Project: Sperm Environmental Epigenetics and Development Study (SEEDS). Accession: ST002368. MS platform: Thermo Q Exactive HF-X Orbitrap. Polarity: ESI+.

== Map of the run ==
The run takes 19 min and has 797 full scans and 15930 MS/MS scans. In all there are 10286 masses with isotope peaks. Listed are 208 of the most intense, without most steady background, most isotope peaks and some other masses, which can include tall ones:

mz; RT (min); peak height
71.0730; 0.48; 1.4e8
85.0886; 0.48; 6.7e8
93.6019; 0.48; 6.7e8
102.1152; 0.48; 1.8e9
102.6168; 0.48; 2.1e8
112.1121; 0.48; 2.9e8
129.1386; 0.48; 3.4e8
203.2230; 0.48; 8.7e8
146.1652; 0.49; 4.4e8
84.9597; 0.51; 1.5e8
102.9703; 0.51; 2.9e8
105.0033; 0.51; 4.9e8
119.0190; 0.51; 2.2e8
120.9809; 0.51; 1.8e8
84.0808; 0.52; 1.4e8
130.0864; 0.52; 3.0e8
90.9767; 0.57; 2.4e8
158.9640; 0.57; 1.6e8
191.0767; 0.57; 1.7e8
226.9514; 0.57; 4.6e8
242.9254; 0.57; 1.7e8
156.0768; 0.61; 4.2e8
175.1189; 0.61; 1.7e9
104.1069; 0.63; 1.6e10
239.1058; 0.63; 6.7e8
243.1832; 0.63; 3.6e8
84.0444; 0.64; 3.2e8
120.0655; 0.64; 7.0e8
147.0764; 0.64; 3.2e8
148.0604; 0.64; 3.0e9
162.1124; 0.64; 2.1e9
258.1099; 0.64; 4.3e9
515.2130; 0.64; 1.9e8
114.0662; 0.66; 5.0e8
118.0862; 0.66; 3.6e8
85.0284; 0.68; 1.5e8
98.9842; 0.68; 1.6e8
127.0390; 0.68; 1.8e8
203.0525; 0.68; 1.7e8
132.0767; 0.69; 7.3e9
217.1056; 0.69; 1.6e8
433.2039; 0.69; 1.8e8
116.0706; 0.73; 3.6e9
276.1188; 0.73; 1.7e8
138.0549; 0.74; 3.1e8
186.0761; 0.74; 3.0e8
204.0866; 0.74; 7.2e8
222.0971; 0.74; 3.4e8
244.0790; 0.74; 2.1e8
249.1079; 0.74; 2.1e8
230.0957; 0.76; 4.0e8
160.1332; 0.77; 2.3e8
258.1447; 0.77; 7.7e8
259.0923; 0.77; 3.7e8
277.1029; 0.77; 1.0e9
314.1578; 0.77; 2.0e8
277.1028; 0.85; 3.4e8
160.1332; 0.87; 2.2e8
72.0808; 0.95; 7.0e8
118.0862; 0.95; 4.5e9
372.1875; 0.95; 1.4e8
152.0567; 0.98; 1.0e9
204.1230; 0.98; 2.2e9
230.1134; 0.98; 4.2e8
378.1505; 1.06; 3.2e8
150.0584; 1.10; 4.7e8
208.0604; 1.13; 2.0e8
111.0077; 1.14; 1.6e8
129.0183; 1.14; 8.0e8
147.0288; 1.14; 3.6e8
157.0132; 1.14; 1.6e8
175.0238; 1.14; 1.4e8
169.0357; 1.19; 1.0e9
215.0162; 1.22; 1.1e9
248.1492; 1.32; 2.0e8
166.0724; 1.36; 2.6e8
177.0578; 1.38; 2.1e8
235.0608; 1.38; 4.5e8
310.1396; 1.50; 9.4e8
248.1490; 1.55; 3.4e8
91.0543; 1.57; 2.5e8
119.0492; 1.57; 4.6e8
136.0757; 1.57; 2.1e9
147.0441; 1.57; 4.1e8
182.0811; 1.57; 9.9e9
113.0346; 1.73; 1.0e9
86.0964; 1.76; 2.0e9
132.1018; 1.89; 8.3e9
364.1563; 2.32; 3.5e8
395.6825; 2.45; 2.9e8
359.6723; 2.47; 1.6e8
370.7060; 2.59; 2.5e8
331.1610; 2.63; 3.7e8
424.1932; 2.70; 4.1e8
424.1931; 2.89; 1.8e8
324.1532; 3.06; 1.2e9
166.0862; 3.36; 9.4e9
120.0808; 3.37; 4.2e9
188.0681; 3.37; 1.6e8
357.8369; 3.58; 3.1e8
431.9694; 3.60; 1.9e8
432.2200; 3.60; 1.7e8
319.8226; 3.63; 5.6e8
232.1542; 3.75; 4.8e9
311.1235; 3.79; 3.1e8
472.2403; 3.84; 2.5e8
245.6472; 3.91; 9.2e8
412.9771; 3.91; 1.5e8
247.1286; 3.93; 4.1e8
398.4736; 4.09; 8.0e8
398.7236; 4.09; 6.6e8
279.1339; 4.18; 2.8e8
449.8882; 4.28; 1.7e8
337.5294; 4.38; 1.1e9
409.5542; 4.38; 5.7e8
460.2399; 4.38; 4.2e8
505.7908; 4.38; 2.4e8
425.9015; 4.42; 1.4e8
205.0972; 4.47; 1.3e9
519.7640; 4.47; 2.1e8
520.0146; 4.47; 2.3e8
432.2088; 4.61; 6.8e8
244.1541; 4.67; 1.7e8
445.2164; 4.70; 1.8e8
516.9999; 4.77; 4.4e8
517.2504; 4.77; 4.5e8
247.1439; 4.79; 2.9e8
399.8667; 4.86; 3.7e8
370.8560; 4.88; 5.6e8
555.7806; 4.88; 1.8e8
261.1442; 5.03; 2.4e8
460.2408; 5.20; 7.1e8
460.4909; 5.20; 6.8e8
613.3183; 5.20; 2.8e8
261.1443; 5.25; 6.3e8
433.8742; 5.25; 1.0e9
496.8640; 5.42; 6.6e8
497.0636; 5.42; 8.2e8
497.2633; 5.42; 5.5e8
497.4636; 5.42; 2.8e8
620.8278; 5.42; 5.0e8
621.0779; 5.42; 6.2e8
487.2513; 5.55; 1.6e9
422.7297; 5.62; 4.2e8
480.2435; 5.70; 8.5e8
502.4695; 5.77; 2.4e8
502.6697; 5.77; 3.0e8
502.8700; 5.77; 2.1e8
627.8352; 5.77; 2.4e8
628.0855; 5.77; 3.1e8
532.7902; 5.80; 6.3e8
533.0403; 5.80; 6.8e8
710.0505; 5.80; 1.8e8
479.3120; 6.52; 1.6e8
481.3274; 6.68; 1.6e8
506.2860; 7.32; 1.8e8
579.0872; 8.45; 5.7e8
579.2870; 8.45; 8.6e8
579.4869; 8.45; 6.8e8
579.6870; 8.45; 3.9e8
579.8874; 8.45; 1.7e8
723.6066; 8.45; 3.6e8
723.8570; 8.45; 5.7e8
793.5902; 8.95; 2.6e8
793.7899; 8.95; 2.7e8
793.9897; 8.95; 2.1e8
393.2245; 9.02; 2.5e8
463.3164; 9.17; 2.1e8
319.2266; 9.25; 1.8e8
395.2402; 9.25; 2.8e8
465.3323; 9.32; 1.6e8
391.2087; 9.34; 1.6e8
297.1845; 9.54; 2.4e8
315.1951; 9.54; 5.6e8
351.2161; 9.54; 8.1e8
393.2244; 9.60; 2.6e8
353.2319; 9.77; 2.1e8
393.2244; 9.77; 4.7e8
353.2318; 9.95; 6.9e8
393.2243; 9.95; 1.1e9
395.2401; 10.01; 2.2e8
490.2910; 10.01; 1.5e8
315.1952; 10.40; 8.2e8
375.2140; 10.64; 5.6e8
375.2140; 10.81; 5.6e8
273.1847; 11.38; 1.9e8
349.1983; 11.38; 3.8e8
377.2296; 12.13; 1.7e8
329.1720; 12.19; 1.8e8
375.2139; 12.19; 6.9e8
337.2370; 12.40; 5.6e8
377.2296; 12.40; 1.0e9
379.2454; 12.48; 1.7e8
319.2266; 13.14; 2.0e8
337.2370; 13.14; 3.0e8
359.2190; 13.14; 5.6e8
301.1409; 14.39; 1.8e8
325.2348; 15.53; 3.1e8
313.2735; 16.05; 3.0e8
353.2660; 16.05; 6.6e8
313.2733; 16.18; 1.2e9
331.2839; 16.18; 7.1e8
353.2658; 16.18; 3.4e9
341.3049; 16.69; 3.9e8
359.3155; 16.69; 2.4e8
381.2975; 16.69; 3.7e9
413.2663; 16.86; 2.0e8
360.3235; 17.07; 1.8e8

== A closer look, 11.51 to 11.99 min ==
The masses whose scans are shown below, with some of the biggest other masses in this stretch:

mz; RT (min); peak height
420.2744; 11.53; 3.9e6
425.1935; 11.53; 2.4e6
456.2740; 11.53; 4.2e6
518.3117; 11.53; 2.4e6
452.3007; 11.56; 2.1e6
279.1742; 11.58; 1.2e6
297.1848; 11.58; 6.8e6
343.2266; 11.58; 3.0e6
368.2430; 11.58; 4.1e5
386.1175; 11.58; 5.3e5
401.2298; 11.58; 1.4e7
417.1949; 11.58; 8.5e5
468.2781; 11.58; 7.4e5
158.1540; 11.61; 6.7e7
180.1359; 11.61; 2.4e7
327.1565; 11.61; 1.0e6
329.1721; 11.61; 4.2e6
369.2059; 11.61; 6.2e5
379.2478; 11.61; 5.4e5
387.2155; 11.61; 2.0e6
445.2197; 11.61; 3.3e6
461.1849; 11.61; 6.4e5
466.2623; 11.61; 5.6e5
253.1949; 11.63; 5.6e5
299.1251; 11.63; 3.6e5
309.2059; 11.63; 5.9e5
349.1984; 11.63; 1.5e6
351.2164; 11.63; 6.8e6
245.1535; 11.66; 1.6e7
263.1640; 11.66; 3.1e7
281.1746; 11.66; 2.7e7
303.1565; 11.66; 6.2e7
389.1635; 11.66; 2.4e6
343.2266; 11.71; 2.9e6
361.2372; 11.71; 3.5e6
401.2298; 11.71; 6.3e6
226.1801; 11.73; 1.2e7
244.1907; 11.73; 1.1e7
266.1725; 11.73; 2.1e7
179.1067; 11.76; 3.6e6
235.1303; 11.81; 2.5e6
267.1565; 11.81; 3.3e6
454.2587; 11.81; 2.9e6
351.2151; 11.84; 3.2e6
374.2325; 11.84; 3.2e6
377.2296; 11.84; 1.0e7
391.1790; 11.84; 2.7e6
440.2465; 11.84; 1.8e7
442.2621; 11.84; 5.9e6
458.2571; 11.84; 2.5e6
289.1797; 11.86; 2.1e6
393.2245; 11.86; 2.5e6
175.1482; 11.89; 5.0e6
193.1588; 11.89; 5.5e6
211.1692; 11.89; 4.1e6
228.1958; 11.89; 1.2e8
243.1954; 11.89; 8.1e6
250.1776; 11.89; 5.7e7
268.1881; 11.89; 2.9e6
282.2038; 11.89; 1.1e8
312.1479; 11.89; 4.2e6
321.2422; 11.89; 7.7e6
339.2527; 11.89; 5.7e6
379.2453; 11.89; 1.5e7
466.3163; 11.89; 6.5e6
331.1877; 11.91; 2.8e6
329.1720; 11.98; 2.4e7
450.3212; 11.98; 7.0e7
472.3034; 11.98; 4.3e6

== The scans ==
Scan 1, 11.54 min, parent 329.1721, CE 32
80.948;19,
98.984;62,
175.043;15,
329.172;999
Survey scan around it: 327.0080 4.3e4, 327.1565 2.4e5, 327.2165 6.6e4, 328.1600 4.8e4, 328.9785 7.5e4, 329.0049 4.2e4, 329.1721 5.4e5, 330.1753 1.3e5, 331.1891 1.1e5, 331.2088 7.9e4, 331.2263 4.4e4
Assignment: Tentative composition C18H26NaO4+. This scan alone may not settle the call. Estimated probability 0.87.

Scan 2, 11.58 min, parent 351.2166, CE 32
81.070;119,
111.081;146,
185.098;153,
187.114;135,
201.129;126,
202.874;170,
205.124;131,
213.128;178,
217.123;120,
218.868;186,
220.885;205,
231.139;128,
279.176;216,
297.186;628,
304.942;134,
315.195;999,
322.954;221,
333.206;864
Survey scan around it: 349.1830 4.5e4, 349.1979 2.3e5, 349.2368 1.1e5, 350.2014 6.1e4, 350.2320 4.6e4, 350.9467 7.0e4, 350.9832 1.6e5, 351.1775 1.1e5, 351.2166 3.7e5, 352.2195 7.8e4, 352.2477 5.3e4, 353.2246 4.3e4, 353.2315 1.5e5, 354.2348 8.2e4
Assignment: C20H31O5+; most likely C20H30O5 as [M+H]+. No structure assigned. Estimated probability 0.77.
Ranked candidates for C20H30O5 [M+H]+: 19-hydroxy-PGB2, CC(O)CCCC(O)C=CC1=C(CC=CCCCC(=O)O)C(=O)CC1 (0.12); something else (0.88)

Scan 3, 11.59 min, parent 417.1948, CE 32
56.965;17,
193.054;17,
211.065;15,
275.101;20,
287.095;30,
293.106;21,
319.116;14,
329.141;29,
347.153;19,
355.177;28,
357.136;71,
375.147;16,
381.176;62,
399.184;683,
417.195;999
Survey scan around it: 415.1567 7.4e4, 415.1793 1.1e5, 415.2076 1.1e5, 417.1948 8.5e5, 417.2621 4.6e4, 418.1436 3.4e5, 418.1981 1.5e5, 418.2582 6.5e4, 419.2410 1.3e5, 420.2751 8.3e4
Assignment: Ion C21H26FN4O4+; neutral C21H25FN4O4, RDBE 11; structure open.

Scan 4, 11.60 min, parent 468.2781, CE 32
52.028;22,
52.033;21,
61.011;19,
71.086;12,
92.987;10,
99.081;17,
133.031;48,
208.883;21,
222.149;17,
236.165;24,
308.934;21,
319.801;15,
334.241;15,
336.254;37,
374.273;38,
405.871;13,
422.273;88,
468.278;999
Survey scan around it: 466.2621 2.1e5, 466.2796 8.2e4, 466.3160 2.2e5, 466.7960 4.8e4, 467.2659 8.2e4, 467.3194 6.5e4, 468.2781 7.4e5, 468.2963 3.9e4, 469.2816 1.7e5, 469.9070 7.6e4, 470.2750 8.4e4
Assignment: Tentative composition C25H42NO5S+. Estimated probability 0.78.

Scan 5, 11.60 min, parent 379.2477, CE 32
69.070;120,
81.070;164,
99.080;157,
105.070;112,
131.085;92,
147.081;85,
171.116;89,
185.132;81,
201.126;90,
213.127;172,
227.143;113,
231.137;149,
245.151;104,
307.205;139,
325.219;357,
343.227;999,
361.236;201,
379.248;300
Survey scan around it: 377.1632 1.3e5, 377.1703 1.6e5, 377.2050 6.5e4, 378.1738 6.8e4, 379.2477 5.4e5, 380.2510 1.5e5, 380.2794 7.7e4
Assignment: Fragment formulas: 343.227 C22H31O3+, 99.080 C6H11O+, 81.070 C6H9+. Composition C22H35O5+; not identified further. Estimated probability 1.00.

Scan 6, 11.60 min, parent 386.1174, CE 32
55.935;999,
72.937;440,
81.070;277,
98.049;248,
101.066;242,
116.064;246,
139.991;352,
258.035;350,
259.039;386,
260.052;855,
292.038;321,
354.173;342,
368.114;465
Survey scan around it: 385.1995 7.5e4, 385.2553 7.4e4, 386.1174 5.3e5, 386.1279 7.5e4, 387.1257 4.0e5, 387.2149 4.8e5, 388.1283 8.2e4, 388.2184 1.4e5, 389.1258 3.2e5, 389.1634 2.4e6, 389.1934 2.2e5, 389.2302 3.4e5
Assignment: Likely iron adduct ion: FeC17H29NO3Cl+. This scan alone may not settle the call. Estimated probability 0.77.

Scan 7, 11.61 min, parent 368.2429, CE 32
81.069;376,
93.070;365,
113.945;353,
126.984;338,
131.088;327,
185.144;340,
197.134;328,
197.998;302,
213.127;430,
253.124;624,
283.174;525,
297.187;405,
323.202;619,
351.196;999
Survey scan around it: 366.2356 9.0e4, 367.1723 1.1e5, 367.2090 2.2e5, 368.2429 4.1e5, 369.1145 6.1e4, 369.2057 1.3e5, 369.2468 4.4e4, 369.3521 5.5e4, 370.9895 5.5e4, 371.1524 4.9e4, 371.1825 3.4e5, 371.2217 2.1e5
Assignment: Composition C20H34NO5+; not identified further. This scan alone may not settle the call. Much of the strong signal is not assigned to this ion.

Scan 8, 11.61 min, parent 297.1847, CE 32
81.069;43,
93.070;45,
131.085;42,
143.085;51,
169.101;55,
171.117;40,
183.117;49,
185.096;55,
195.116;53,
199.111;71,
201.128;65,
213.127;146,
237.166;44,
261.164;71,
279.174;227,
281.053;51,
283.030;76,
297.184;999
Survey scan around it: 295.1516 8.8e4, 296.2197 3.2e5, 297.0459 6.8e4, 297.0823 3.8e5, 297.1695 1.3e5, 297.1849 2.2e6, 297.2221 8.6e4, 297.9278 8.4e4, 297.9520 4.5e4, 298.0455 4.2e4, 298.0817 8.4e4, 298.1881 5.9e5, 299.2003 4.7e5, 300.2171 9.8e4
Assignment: Assigned product ions: 279.174 C20H23O+, 261.164 C20H21+, 213.127 C15H17O+. Composition C20H25O2+; not identified further. Estimated probability 1.00.

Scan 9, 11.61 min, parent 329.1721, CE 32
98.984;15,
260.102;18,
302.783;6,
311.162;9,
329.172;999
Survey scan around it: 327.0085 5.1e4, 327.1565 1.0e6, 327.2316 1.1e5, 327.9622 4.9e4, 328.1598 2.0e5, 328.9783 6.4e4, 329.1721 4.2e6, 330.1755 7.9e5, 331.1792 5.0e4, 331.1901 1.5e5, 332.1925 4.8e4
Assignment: Tentative composition C18H26NaO4+. Estimated probability 0.89.

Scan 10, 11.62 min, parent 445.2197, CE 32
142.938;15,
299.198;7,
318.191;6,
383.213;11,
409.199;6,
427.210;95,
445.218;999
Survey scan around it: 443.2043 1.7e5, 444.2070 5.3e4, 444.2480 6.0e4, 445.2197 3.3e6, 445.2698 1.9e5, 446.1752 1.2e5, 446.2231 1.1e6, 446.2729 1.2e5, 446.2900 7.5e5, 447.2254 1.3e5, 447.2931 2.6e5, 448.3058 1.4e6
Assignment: C23H34NaO7+; most likely C23H34O7 as [M+Na]+. No structure assigned. Estimated probability 0.81.

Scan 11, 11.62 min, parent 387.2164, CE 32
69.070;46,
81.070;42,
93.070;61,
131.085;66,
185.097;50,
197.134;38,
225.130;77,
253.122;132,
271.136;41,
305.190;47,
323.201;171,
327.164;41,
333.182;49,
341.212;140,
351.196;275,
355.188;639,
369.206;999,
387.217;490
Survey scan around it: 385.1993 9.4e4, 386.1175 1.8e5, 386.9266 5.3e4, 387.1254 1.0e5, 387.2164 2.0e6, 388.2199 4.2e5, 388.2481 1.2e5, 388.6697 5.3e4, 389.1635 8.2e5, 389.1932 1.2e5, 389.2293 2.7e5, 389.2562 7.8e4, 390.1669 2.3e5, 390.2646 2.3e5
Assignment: Composition C23H31O5+; not identified further. Estimated probability 0.90.

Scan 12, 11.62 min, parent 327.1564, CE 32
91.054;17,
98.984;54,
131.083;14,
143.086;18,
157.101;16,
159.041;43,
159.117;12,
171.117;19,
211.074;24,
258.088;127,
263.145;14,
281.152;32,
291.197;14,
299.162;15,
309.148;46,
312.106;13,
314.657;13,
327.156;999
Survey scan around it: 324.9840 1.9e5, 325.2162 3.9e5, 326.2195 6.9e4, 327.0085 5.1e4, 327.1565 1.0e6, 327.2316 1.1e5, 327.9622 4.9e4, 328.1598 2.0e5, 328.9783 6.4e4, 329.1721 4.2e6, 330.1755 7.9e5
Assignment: C18H24NaO4+; most likely C18H24O4 as [M+Na]+. No structure assigned.

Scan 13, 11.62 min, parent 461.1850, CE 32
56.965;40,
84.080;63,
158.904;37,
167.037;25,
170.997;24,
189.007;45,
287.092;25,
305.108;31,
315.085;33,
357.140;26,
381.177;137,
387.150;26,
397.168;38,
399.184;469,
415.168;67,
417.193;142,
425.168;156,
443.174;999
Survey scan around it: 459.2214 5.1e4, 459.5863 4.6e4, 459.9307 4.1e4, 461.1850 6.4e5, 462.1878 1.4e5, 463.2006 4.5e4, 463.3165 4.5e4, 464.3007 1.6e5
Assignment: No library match. Formula: undetermined. Mass differences fit H2O to 443.174. Fragments with one fitting formula: 84.080 C5H10N+.

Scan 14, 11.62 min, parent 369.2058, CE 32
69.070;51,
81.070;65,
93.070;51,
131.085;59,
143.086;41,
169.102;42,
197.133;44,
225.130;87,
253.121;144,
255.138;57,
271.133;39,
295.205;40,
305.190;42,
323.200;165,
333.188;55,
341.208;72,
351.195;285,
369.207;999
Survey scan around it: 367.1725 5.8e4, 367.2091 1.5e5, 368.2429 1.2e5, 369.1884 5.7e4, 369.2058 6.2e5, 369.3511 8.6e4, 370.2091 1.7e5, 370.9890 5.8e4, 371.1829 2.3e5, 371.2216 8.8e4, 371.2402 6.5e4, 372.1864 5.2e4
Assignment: Appears at about the same time as scan 11, whose fragments include this mass, so it may be a piece formed before the scan. Going by this scan only: Assigned ions: 351.195 C23H27O3+, 323.200 C22H27O2+, 81.070 C6H9+. Composition C23H29O4+; not identified further. Estimated probability 0.99.

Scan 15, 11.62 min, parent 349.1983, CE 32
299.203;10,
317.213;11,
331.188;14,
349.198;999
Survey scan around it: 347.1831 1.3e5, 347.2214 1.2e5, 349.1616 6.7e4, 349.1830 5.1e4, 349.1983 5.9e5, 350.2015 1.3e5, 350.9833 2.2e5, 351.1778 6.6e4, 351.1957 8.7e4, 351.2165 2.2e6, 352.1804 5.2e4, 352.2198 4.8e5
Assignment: Tentative composition C18H30NaO5+. This scan alone may not settle the call.

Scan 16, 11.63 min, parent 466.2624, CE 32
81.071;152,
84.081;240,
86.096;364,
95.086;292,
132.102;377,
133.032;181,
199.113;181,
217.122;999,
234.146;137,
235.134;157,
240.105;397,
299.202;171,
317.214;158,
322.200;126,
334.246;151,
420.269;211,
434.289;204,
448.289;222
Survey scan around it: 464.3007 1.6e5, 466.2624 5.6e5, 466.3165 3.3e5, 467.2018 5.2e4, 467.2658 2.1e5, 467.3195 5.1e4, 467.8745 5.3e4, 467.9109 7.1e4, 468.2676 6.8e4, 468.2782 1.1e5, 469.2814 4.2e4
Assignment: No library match. Formula: undetermined. Fragments with one fitting formula: 132.102 C6H14NO2+, 95.086 C7H11+, 86.096 C5H12N+, 84.081 C5H10N+.

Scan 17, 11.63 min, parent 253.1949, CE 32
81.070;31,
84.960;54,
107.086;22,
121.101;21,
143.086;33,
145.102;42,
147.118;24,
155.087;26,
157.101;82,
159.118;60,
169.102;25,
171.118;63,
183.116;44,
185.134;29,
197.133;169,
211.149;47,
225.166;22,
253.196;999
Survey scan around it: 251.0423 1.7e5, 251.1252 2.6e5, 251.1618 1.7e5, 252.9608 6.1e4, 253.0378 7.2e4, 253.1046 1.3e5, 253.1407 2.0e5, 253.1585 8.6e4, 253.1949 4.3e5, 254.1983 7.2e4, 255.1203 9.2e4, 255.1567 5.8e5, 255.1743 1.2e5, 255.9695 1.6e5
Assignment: Assigned product ions: 197.133 C15H17+, 157.101 C12H13+. Composition C19H25+; not identified further. Estimated probability 1.00.

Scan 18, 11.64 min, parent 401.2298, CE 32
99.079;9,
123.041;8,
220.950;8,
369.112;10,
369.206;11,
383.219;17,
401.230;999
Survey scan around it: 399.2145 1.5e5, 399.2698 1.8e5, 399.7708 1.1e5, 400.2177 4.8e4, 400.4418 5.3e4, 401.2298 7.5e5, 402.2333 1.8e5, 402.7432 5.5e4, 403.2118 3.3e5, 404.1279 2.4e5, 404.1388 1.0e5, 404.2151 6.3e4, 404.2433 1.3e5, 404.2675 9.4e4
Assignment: Elutes with scan 5, and the two masses fit one molecule, C22H34O5, as [M+H]+ there and [M+Na]+ here. That would make the ion C22H34NaO5+.

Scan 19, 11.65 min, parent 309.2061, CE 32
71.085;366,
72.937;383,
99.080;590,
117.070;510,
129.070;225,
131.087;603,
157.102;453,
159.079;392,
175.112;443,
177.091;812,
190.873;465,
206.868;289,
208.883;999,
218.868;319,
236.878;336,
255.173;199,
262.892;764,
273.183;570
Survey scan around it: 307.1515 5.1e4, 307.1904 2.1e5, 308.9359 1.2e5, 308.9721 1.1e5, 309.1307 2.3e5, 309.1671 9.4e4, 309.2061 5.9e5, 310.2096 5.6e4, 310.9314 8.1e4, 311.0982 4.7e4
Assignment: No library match. Formula: undetermined. Fragments with one fitting formula: 117.070 C9H9+, 99.080 C6H11O+, 71.085 C5H11+.

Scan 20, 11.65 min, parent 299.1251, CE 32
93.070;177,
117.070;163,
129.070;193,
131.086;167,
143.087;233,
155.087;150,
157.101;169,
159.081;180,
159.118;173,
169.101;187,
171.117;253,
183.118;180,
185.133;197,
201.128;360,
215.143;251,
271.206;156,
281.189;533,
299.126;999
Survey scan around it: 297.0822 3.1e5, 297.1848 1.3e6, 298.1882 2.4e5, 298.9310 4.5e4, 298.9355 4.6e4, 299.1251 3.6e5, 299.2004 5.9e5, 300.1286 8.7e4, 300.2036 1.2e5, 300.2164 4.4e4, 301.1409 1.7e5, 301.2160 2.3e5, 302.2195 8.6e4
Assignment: Composition C16H20NaO4+; not identified further. Another ion of the same compound would help confirm this. Estimated probability 0.97. The spectrum may be mixed.

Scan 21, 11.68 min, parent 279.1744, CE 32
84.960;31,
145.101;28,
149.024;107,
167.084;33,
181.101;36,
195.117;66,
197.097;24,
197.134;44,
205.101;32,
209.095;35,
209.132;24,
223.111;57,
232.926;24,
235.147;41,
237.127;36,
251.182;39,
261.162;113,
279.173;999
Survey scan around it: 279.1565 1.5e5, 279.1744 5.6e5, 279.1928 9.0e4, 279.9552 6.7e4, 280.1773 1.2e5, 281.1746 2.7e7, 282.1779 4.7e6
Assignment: Composition C20H23O+; not identified further. Another ion of the same compound would help confirm this.

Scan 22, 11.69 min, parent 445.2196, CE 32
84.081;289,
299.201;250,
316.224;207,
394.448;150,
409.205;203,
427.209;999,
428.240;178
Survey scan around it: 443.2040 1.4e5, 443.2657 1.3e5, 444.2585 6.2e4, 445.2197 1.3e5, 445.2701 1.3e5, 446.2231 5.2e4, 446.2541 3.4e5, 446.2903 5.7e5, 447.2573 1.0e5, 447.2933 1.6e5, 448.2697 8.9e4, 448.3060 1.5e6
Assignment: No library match. Formula: undetermined. Mass differences fit H2O to 427.209. Fragments with one fitting formula: 84.081 C5H10N+.

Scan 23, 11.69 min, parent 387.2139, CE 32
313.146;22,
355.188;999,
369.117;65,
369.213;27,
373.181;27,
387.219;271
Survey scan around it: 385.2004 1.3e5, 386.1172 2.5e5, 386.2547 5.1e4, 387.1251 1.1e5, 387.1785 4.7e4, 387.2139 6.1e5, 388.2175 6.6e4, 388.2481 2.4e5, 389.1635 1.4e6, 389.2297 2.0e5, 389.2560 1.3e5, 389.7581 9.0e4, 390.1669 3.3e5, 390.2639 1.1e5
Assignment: Composition C21H32NaO5+; not identified further. This scan alone may not settle the call. Estimated probability 0.90.

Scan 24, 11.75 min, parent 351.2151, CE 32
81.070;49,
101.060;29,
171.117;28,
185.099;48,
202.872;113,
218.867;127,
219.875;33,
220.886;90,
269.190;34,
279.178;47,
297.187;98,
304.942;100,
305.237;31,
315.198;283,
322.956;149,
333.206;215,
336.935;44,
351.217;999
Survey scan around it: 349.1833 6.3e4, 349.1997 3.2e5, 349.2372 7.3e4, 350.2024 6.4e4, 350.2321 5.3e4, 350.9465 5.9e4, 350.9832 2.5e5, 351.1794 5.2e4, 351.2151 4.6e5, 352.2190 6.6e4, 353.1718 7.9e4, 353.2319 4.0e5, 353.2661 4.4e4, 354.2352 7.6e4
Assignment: C20H31O5+; most likely C20H30O5 as [M+H]+. No structure assigned.

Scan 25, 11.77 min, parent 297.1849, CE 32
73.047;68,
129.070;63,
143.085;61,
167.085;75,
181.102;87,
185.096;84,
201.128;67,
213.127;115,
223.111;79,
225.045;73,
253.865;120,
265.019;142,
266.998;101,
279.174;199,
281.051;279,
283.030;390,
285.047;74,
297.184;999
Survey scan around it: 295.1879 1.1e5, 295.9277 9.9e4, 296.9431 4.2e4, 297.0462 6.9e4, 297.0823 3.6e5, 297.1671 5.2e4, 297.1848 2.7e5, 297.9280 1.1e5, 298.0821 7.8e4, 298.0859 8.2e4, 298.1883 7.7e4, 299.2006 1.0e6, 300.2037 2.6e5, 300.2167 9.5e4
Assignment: Tentative composition C20H25O2+. The spectrum may be mixed.

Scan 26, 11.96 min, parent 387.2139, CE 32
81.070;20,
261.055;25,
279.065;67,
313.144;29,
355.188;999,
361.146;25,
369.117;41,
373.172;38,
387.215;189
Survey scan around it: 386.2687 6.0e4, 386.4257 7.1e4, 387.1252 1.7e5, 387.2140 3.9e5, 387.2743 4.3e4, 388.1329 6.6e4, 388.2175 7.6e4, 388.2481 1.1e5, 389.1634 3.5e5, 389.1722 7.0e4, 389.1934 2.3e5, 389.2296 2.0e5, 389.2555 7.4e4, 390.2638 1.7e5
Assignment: Composition C21H32NaO5+; not identified further. Estimated probability 0.90.
Ranked candidates for C21H32O5 [M+Na]+: Hericenol D, COCc1c(CO)cc(OC)c(CC=C(C)CC=CC(C)(C)OC)c1O (0.11); COCc1c(CO)cc(OC)c(CC=C(C)CC(C=C(C)C)OC)c1O (0.05); COC(=O)c1cc2c(c(O)c1O)C(C)CCC2C(C)CCCC(C)CO (0.04); CCCCCCCCCCCC(=O)Cc1cc(O)cc(O)c1C(=O)OC (in silico) (0.03); something else (0.77)

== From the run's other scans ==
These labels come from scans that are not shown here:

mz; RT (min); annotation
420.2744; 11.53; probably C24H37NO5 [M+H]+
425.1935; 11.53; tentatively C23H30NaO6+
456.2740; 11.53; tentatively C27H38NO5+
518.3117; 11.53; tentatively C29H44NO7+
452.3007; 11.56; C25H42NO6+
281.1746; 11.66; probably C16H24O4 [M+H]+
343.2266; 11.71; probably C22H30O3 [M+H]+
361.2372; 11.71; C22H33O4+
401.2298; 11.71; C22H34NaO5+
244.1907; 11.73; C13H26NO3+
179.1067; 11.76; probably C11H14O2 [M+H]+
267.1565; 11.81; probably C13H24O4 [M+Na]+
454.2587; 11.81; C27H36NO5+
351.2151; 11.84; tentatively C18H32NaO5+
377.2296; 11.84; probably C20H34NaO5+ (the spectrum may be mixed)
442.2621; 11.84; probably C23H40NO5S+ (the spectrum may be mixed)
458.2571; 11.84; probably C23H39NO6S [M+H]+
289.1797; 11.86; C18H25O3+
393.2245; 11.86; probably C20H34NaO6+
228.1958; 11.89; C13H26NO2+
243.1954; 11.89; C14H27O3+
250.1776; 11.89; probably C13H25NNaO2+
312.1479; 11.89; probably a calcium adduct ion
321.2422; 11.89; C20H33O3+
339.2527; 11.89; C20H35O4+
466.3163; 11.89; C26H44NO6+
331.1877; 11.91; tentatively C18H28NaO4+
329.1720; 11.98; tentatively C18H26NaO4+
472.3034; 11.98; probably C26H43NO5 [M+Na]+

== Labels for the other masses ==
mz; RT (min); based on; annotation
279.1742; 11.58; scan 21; probably C20H23O+
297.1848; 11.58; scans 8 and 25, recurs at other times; C20H25O2+ (perhaps background, or a peak's tail)
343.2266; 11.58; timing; probably [M+H-2H2O]+ of the molecule that gives 379.2478 (C22H34O5)
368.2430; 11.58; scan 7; probably C20H34NO5+ (the spectrum may be mixed)
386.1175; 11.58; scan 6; probably an iron adduct ion
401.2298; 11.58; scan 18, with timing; probably [M+Na]+ of the molecule that gives 379.2478 (C22H34O5)
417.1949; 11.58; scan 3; C21H26FN4O4+
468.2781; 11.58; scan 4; tentatively C25H42NO5S+
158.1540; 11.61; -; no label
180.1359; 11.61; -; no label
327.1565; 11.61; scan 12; probably C18H24O4 [M+Na]+
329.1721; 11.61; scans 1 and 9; tentatively C18H26NaO4+
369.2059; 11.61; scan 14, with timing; C23H29O4+, probably an in-source fragment of the molecule that gives 387.2155 (C23H31O5+)
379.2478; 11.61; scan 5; C22H35O5+, which with 401.2298 and 343.2266 fits [M+H]+ of C22H34O5
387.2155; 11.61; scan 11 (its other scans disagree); C23H31O5+
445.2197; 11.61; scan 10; probably C23H34O7 [M+Na]+
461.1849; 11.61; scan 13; no label
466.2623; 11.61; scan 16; no label
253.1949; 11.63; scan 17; C19H25+
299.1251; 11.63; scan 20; probably C16H20NaO4+ (the spectrum may be mixed)
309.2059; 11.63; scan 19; no label
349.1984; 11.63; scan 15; tentatively C18H30NaO5+
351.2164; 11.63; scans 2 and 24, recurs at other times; probably C20H30O5 [M+H]+ (perhaps background, or a peak's tail)
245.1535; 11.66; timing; probably [M+H-2H2O]+ of the molecule that gives 281.1746 (C16H24O4)
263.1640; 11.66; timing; probably [M+H-H2O]+ of the molecule that gives 281.1746 (C16H24O4)
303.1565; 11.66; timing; probably [M+Na]+ of the molecule that gives 281.1746 (C16H24O4)
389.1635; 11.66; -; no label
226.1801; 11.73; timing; probably [M+H-H2O]+ of the molecule that gives 244.1907 (C13H25NO3)
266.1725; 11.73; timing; probably [M+Na]+ of the molecule that gives 244.1907 (C13H25NO3)
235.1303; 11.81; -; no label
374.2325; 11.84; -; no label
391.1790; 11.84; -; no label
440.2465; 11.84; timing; probably [M+H-H2O]+ of the molecule that gives 458.2571 (C23H39NO6S)
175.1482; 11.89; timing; probably [M+H-2H2O]+ of the molecule that gives 228.1958 (C13H22O2)
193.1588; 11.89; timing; probably [M+H-H2O]+ of the molecule that gives 228.1958 (C13H22O2)
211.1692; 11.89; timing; probably [M+H]+ of the molecule that gives 228.1958 (C13H22O2)
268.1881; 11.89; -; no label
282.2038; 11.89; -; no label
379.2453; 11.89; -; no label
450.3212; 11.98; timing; probably [M+H]+ of the molecule that gives 472.3034 (C26H43NO5)

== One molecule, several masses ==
- At 11.61 min, 3 masses probably come from one molecule, C22H34O5: 379.2478 [M+H]+, 401.2298 [M+Na]+ and 343.2266 [M+H-2H2O]+.
- At 11.66 min, 4 masses probably come from one molecule, C16H24O4: 281.1746 [M+H]+, 303.1565 [M+Na]+, 263.1640 [M+H-H2O]+ and 245.1535 [M+H-2H2O]+.
- At 11.73 min, 3 masses probably come from one molecule, C13H25NO3: 244.1907 [M+H]+, 266.1725 [M+Na]+ and 226.1801 [M+H-H2O]+.
- At 11.84 min, 2 masses probably come from one molecule, C23H39NO6S: 458.2571 [M+H]+ and 440.2465 [M+H-H2O]+.
- At 11.89 min, 4 masses probably come from one molecule, C13H22O2: 228.1958 [M+NH4]+, 211.1692 [M+H]+, 193.1588 [M+H-H2O]+ and 175.1482 [M+H-2H2O]+.
- At 11.98 min, 2 masses probably come from one molecule, C26H43NO5: 472.3034 [M+Na]+ and 450.3212 [M+H]+.